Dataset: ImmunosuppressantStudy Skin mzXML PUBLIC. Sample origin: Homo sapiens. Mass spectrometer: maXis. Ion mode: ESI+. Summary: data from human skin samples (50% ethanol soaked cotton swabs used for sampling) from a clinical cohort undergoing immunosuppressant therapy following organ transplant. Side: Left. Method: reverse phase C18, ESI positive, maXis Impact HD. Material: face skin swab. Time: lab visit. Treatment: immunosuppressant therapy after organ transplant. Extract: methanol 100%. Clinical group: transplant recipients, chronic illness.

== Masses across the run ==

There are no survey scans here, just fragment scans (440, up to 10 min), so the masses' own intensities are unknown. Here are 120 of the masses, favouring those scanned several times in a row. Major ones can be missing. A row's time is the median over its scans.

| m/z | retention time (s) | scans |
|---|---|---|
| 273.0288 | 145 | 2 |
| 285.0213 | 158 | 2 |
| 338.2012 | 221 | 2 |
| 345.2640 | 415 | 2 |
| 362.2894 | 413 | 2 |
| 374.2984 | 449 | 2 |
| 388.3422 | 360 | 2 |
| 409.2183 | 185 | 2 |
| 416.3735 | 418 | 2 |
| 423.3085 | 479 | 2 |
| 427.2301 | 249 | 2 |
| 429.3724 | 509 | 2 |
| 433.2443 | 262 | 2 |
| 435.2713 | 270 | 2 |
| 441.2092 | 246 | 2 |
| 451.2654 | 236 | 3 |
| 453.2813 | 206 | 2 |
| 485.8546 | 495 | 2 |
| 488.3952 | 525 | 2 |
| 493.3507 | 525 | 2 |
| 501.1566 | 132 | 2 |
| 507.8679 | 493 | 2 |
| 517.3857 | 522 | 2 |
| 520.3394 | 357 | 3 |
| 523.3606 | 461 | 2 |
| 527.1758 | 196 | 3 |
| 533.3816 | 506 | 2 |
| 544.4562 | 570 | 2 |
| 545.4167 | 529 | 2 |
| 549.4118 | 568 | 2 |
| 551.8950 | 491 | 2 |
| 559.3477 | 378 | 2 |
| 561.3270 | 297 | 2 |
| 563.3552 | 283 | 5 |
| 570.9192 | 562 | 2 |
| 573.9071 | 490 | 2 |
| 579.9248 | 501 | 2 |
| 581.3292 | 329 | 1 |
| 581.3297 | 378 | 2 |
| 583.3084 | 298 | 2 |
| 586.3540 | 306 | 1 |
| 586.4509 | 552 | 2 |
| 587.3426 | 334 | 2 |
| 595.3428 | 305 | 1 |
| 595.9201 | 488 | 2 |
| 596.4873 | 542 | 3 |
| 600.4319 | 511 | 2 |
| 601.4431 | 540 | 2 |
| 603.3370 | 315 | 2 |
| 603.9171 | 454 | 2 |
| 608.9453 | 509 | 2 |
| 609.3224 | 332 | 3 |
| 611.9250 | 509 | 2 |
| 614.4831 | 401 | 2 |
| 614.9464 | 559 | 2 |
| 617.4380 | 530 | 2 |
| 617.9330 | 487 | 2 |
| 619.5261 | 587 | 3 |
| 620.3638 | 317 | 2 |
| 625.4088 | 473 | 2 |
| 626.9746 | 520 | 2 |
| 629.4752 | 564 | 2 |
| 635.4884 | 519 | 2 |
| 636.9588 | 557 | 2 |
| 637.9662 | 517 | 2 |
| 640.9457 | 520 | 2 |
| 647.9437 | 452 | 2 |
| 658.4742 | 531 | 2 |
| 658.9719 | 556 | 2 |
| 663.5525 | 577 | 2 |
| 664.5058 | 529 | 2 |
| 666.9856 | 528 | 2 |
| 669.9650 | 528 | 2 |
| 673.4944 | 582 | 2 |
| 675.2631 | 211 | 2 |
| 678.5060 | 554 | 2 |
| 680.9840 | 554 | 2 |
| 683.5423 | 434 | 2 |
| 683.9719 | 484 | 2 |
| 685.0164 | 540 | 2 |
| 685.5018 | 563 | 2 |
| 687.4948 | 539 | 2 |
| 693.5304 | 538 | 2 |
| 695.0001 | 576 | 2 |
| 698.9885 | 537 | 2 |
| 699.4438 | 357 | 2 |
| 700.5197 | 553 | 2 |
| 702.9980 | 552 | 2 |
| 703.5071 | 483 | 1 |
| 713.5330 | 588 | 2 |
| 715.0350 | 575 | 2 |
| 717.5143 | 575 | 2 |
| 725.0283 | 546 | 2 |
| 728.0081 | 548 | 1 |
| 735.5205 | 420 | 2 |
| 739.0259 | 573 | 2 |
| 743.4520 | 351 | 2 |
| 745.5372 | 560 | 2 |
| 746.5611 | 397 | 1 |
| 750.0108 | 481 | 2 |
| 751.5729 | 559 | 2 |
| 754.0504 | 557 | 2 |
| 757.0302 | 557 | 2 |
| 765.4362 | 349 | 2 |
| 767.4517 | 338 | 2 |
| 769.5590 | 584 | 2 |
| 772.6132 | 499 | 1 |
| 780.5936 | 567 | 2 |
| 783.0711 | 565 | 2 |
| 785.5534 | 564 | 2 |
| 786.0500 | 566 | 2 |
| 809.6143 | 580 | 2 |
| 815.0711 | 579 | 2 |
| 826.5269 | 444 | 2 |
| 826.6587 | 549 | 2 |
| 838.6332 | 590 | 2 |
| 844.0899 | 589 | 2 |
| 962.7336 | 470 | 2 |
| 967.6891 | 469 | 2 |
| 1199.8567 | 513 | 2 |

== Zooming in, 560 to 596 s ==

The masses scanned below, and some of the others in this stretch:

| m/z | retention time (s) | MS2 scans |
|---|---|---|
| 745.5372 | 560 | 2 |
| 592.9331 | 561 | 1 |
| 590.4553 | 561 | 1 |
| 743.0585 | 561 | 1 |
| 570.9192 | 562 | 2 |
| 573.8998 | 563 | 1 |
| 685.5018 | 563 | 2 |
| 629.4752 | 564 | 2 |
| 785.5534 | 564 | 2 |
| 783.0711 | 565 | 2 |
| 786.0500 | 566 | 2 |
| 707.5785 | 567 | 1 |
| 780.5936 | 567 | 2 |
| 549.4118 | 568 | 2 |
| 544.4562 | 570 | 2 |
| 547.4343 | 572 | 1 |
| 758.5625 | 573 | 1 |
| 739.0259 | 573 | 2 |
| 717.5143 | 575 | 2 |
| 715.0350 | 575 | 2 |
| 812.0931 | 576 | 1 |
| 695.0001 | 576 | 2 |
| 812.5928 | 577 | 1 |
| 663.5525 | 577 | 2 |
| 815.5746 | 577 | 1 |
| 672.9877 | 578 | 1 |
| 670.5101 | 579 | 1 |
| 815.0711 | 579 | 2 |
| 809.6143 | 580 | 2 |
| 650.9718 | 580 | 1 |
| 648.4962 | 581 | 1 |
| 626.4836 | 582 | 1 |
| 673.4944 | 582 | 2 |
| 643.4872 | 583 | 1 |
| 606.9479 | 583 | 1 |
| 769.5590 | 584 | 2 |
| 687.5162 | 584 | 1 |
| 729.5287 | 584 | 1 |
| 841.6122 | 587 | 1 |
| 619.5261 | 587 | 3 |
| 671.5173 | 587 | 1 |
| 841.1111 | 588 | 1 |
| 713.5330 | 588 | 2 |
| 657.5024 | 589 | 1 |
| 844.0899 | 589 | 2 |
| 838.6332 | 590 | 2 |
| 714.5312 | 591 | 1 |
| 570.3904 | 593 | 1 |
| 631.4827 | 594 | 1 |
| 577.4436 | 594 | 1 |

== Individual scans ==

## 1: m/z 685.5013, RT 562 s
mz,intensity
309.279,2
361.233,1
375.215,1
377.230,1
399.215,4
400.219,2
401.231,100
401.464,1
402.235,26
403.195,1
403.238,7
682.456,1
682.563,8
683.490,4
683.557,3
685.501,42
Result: Best ion formula, uncertain: C40H70NaO7+. Estimated probability 0.64.
Peaks: 685.501 = C40H70NaO7+ (precursor); 401.231 = C22H34NaO5+

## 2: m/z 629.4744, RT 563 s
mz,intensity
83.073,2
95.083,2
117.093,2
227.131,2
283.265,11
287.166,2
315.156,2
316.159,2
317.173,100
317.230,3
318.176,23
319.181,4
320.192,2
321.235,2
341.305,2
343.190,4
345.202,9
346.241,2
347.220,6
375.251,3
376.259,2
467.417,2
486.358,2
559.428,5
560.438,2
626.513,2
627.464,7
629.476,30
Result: Best ion formula, uncertain: C37H66NaO6+. This ion alone may not settle the call. Estimated probability 0.72.
Peaks: 629.476 = C37H66NaO6+ (precursor); 345.202 = C19H30NaO4+; 317.173 = C17H26NaO4+; 283.265 = C18H35O2+

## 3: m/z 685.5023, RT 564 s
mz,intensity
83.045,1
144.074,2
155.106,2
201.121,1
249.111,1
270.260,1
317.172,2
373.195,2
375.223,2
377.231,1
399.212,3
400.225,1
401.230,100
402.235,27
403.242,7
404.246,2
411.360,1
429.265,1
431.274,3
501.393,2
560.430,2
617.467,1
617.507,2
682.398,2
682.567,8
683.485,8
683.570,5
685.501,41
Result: Best ion formula, uncertain: C40H70NaO7+. Estimated probability 0.64.
Peaks: 685.501 = C40H70NaO7+ (precursor); 401.230 = C22H34NaO5+

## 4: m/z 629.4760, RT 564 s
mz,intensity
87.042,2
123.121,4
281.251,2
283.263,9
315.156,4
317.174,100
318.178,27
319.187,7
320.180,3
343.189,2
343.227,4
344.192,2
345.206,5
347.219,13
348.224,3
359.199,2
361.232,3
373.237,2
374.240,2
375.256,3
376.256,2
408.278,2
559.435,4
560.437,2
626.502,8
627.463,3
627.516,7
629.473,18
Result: Likely formula C37H66O6 ([M+Na]+, ion C37H66NaO6+). This ion alone may not settle the call. Estimated probability 0.76.
Peaks: 629.473 = C37H66NaO6+ (precursor); 347.219 = C19H32NaO4+; 319.187 = C17H28NaO4+; 283.263 = C18H35O2+

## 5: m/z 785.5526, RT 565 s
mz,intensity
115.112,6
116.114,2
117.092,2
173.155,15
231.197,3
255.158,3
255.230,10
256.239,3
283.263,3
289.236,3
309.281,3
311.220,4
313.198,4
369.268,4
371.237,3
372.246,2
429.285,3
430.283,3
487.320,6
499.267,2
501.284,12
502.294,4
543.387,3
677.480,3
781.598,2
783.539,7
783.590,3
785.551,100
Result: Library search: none. Formula: undetermined. Fragments with one fitting formula: 117.092 C6H13O2+, 115.112 C7H15O+.

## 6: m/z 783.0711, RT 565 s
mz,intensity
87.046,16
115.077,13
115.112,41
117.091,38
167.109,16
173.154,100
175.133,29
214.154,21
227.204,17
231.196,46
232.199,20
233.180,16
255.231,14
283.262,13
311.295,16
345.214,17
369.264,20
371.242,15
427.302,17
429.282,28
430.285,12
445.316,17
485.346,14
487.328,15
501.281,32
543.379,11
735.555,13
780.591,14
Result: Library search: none. Formula: undetermined. Fragments with one fitting formula: 173.154 C10H21O2+, 117.091 C6H13O2+.

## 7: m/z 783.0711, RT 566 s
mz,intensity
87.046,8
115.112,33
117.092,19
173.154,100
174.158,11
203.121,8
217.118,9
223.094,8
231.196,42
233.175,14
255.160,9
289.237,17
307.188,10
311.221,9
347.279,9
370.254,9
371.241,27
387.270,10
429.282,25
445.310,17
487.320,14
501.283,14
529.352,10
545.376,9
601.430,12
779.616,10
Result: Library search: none. Formula: undetermined. Fragments with one fitting formula: 173.154 C10H21O2+, 117.092 C6H13O2+.

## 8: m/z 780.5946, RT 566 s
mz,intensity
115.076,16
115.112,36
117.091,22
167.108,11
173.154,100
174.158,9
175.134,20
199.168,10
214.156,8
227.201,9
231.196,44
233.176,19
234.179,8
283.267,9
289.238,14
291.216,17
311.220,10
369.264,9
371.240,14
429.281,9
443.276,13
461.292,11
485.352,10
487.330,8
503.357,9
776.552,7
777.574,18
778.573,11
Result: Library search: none. Formula: undetermined. Fragments with one fitting formula: 173.154 C10H21O2+, 115.076 C6H11O2+.

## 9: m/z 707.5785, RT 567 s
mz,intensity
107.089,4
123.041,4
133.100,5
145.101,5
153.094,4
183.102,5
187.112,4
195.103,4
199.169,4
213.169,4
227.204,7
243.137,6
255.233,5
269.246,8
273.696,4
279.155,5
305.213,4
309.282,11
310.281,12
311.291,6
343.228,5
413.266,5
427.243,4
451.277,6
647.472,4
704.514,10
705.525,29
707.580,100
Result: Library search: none. Formula: undetermined. Fragments with one fitting formula: 145.101 C11H13+.

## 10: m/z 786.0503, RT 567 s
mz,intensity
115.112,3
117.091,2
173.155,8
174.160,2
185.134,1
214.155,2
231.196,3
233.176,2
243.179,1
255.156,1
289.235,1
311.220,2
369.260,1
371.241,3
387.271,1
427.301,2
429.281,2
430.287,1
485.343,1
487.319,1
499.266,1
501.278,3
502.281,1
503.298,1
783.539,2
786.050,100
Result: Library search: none. Formula: undetermined. Fragments with one fitting formula: 173.155 C10H21O2+, 115.112 C7H15O+.

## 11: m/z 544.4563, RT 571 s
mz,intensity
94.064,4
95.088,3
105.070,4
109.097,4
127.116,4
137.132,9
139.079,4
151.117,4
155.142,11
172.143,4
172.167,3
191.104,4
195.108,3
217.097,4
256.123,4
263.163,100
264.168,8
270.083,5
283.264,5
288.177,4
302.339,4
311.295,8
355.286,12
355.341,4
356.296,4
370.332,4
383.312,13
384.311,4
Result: Best ion formula, uncertain: C31H62NO6+.
Peaks: 355.286 = C21H39O4+; 311.295 = C20H39O2+; 283.264 = C18H35O2+; 263.163 = C16H23O3+; 137.132 = C10H17+; 105.070 = C8H9+

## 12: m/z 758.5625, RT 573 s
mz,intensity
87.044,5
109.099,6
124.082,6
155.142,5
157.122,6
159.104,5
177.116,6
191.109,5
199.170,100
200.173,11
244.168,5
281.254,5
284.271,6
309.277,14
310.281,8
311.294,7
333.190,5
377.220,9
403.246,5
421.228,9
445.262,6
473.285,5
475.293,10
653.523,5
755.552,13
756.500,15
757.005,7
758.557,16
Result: Best ion formula, uncertain: C38H80NO13+. Estimated probability 0.53.
Peaks: 758.557 = C38H80NO13+ (precursor); 653.523 = C35H73O10+; 445.262 = C19H41O11+; 403.246 = C24H35O5+; 333.190 = C16H29O7+; 311.294 = C20H39O2+; 309.277 = C20H37O2+; 244.168 = C16H22NO+; 199.170 = C12H23O2+; 157.122 = C9H17O2+; 87.044 = C4H7O2+

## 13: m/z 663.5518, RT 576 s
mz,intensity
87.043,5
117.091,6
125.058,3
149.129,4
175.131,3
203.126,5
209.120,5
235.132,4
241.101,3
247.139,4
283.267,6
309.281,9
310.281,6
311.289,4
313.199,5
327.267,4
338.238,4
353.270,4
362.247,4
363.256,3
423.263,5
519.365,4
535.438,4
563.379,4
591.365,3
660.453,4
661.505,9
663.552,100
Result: Best ion formula, uncertain: C41H75O6+. This scan alone may not settle the call.

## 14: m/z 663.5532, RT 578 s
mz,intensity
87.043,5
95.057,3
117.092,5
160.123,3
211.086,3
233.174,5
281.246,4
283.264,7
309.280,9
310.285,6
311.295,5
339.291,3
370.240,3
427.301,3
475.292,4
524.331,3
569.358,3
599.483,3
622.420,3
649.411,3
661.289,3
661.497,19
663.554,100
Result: Best ion formula, uncertain: C41H75O6+. This scan alone may not settle the call.

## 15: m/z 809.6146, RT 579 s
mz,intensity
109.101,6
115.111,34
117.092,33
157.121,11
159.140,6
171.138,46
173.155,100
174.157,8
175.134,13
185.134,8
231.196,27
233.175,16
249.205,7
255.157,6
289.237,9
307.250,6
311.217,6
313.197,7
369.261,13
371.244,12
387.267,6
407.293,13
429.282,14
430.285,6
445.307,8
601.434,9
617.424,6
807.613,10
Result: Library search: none. Formula: undetermined. Fragments with one fitting formula: 173.155 C10H21O2+, 109.101 C8H13+.

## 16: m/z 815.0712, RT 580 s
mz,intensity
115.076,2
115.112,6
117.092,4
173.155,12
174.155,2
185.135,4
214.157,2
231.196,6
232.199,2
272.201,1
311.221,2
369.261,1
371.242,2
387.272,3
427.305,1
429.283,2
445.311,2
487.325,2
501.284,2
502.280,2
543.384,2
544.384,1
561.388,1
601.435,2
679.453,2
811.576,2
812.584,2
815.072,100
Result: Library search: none. Formula: undetermined. Fragments with one fitting formula: 173.155 C10H21O2+, 117.092 C6H13O2+, 115.076 C6H11O2+.

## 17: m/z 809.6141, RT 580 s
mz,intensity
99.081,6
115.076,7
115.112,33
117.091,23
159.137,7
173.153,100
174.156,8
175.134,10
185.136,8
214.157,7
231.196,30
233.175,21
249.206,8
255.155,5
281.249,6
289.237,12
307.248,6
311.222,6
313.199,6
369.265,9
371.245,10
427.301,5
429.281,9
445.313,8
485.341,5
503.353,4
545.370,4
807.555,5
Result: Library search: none. Formula: undetermined. Fragments with one fitting formula: 115.076 C6H11O2+, 99.081 C6H11O+.

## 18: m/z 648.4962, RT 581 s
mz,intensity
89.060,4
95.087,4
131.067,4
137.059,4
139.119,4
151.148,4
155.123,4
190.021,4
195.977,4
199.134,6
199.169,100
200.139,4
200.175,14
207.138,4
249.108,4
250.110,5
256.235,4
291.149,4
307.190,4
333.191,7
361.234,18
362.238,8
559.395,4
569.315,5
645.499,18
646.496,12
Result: Best ion formula, uncertain: C35H71NO7P+. Estimated probability 0.64.
Peaks: 307.190 = C18H27O4+; 199.169 = C12H23O2+; 151.148 = C11H19+; 95.087 = C7H11+

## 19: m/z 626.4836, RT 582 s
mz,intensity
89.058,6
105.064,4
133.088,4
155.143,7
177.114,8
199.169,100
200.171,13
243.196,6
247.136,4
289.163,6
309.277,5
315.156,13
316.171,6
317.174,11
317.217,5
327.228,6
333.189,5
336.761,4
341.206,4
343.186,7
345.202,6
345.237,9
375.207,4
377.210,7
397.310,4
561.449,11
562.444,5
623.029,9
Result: Best ion formula, uncertain: C32H68NO10+. Estimated probability 0.57.
Peaks: 333.189 = C16H29O7+; 317.174 = C19H25O4+; 309.277 = C20H37O2+; 289.163 = C14H25O6+; 243.196 = C14H27O3+; 199.169 = C12H23O2+; 155.143 = C10H19O+

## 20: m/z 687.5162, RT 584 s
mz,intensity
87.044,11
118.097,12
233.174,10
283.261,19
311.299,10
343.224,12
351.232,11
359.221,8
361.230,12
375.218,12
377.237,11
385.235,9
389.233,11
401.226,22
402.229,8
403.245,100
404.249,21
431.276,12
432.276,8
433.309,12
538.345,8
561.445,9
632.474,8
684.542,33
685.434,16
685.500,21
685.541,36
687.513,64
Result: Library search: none. Formula: undetermined. Fragments with one fitting formula: 118.097 C4H12N3O+, 87.044 C4H7O2+.

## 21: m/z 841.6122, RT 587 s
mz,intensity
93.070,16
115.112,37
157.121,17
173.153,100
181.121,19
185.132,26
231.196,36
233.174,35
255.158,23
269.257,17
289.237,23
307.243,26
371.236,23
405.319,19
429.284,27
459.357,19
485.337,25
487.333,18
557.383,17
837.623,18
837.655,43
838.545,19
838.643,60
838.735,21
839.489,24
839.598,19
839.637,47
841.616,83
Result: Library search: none. Formula: undetermined. Fragments with one fitting formula: 115.112 C7H15O+, 93.070 C7H9+.

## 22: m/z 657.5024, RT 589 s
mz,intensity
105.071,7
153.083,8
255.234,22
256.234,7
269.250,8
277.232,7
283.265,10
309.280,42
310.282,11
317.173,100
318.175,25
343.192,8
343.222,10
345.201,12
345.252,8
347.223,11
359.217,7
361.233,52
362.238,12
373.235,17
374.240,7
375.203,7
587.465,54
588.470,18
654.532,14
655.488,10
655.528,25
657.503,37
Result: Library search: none. Formula: undetermined. Fragments with one fitting formula: 105.071 C8H9+.

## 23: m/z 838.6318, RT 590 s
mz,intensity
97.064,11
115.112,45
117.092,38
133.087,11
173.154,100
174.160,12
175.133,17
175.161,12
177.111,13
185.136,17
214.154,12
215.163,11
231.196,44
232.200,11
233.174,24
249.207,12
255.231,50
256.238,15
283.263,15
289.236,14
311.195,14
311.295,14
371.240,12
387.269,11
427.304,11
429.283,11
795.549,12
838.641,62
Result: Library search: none. Formula: undetermined. Fragments with one fitting formula: 133.087 C6H13O3+, 117.092 C6H13O2+, 115.112 C7H15O+.

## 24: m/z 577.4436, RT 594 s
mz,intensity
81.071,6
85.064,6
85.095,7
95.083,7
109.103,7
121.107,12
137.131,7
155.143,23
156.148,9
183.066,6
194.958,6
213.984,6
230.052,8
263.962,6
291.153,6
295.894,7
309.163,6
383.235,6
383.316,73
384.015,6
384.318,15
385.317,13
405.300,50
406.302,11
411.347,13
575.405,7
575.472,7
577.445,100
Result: Best ion formula, uncertain: C33H62NaO6+.
Peaks: 577.445 = C33H62NaO6+ (precursor); 405.300 = C23H42NaO4+; 183.066 = C9H11O4+; 155.143 = C10H19O+

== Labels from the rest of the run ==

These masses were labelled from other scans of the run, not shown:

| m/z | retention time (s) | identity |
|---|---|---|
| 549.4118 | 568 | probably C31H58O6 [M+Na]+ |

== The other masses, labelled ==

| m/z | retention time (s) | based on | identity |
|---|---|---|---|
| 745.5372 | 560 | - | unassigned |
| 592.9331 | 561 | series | likely a PEG-type polymer or detergent, in a series 44.026 Da apart in neutral mass |
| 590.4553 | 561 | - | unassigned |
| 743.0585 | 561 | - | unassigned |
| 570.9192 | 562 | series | likely a PEG-type polymer or detergent, in a series 44.026 Da apart in neutral mass |
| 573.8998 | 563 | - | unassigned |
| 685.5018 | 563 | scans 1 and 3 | tentatively C40H70NaO7+ |
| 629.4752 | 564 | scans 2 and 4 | probably C37H66O6 [M+Na]+ |
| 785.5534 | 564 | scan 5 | unassigned |
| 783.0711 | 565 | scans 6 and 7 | unassigned |
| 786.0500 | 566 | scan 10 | unassigned |
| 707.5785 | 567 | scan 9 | unassigned |
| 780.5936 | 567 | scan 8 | unassigned |
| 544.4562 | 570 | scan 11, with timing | probably [M+NH4]+ of the molecule that gives 549.4118 (C31H58O6) |
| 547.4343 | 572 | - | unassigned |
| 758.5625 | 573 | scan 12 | tentatively C38H80NO13+ |
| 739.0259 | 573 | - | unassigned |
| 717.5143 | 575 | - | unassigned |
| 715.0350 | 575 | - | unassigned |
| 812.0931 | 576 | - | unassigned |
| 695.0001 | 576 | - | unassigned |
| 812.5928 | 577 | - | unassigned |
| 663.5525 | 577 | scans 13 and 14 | tentatively C41H75O6+ |
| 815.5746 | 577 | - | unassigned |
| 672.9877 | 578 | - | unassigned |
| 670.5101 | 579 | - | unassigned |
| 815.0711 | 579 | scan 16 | unassigned |
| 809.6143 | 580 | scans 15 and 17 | unassigned |
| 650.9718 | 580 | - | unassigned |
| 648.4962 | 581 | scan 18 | tentatively C35H71NO7P+ |
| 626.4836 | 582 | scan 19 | tentatively C32H68NO10+ |
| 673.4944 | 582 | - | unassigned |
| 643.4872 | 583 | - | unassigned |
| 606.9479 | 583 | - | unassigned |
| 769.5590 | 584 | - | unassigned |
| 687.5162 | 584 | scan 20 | unassigned |
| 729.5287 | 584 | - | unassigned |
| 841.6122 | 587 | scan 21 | unassigned |
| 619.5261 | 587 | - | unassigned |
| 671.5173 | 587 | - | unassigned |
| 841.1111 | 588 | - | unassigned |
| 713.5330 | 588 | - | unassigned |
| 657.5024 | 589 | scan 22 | unassigned |
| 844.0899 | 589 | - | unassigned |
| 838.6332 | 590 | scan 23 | unassigned |
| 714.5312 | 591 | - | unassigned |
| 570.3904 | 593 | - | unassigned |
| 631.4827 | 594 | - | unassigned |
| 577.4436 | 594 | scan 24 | tentatively C33H62NaO6+ |

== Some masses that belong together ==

- At 568 s, 2 masses probably come from one molecule, C31H58O6: 549.4118 [M+Na]+ and 544.4562 [M+NH4]+.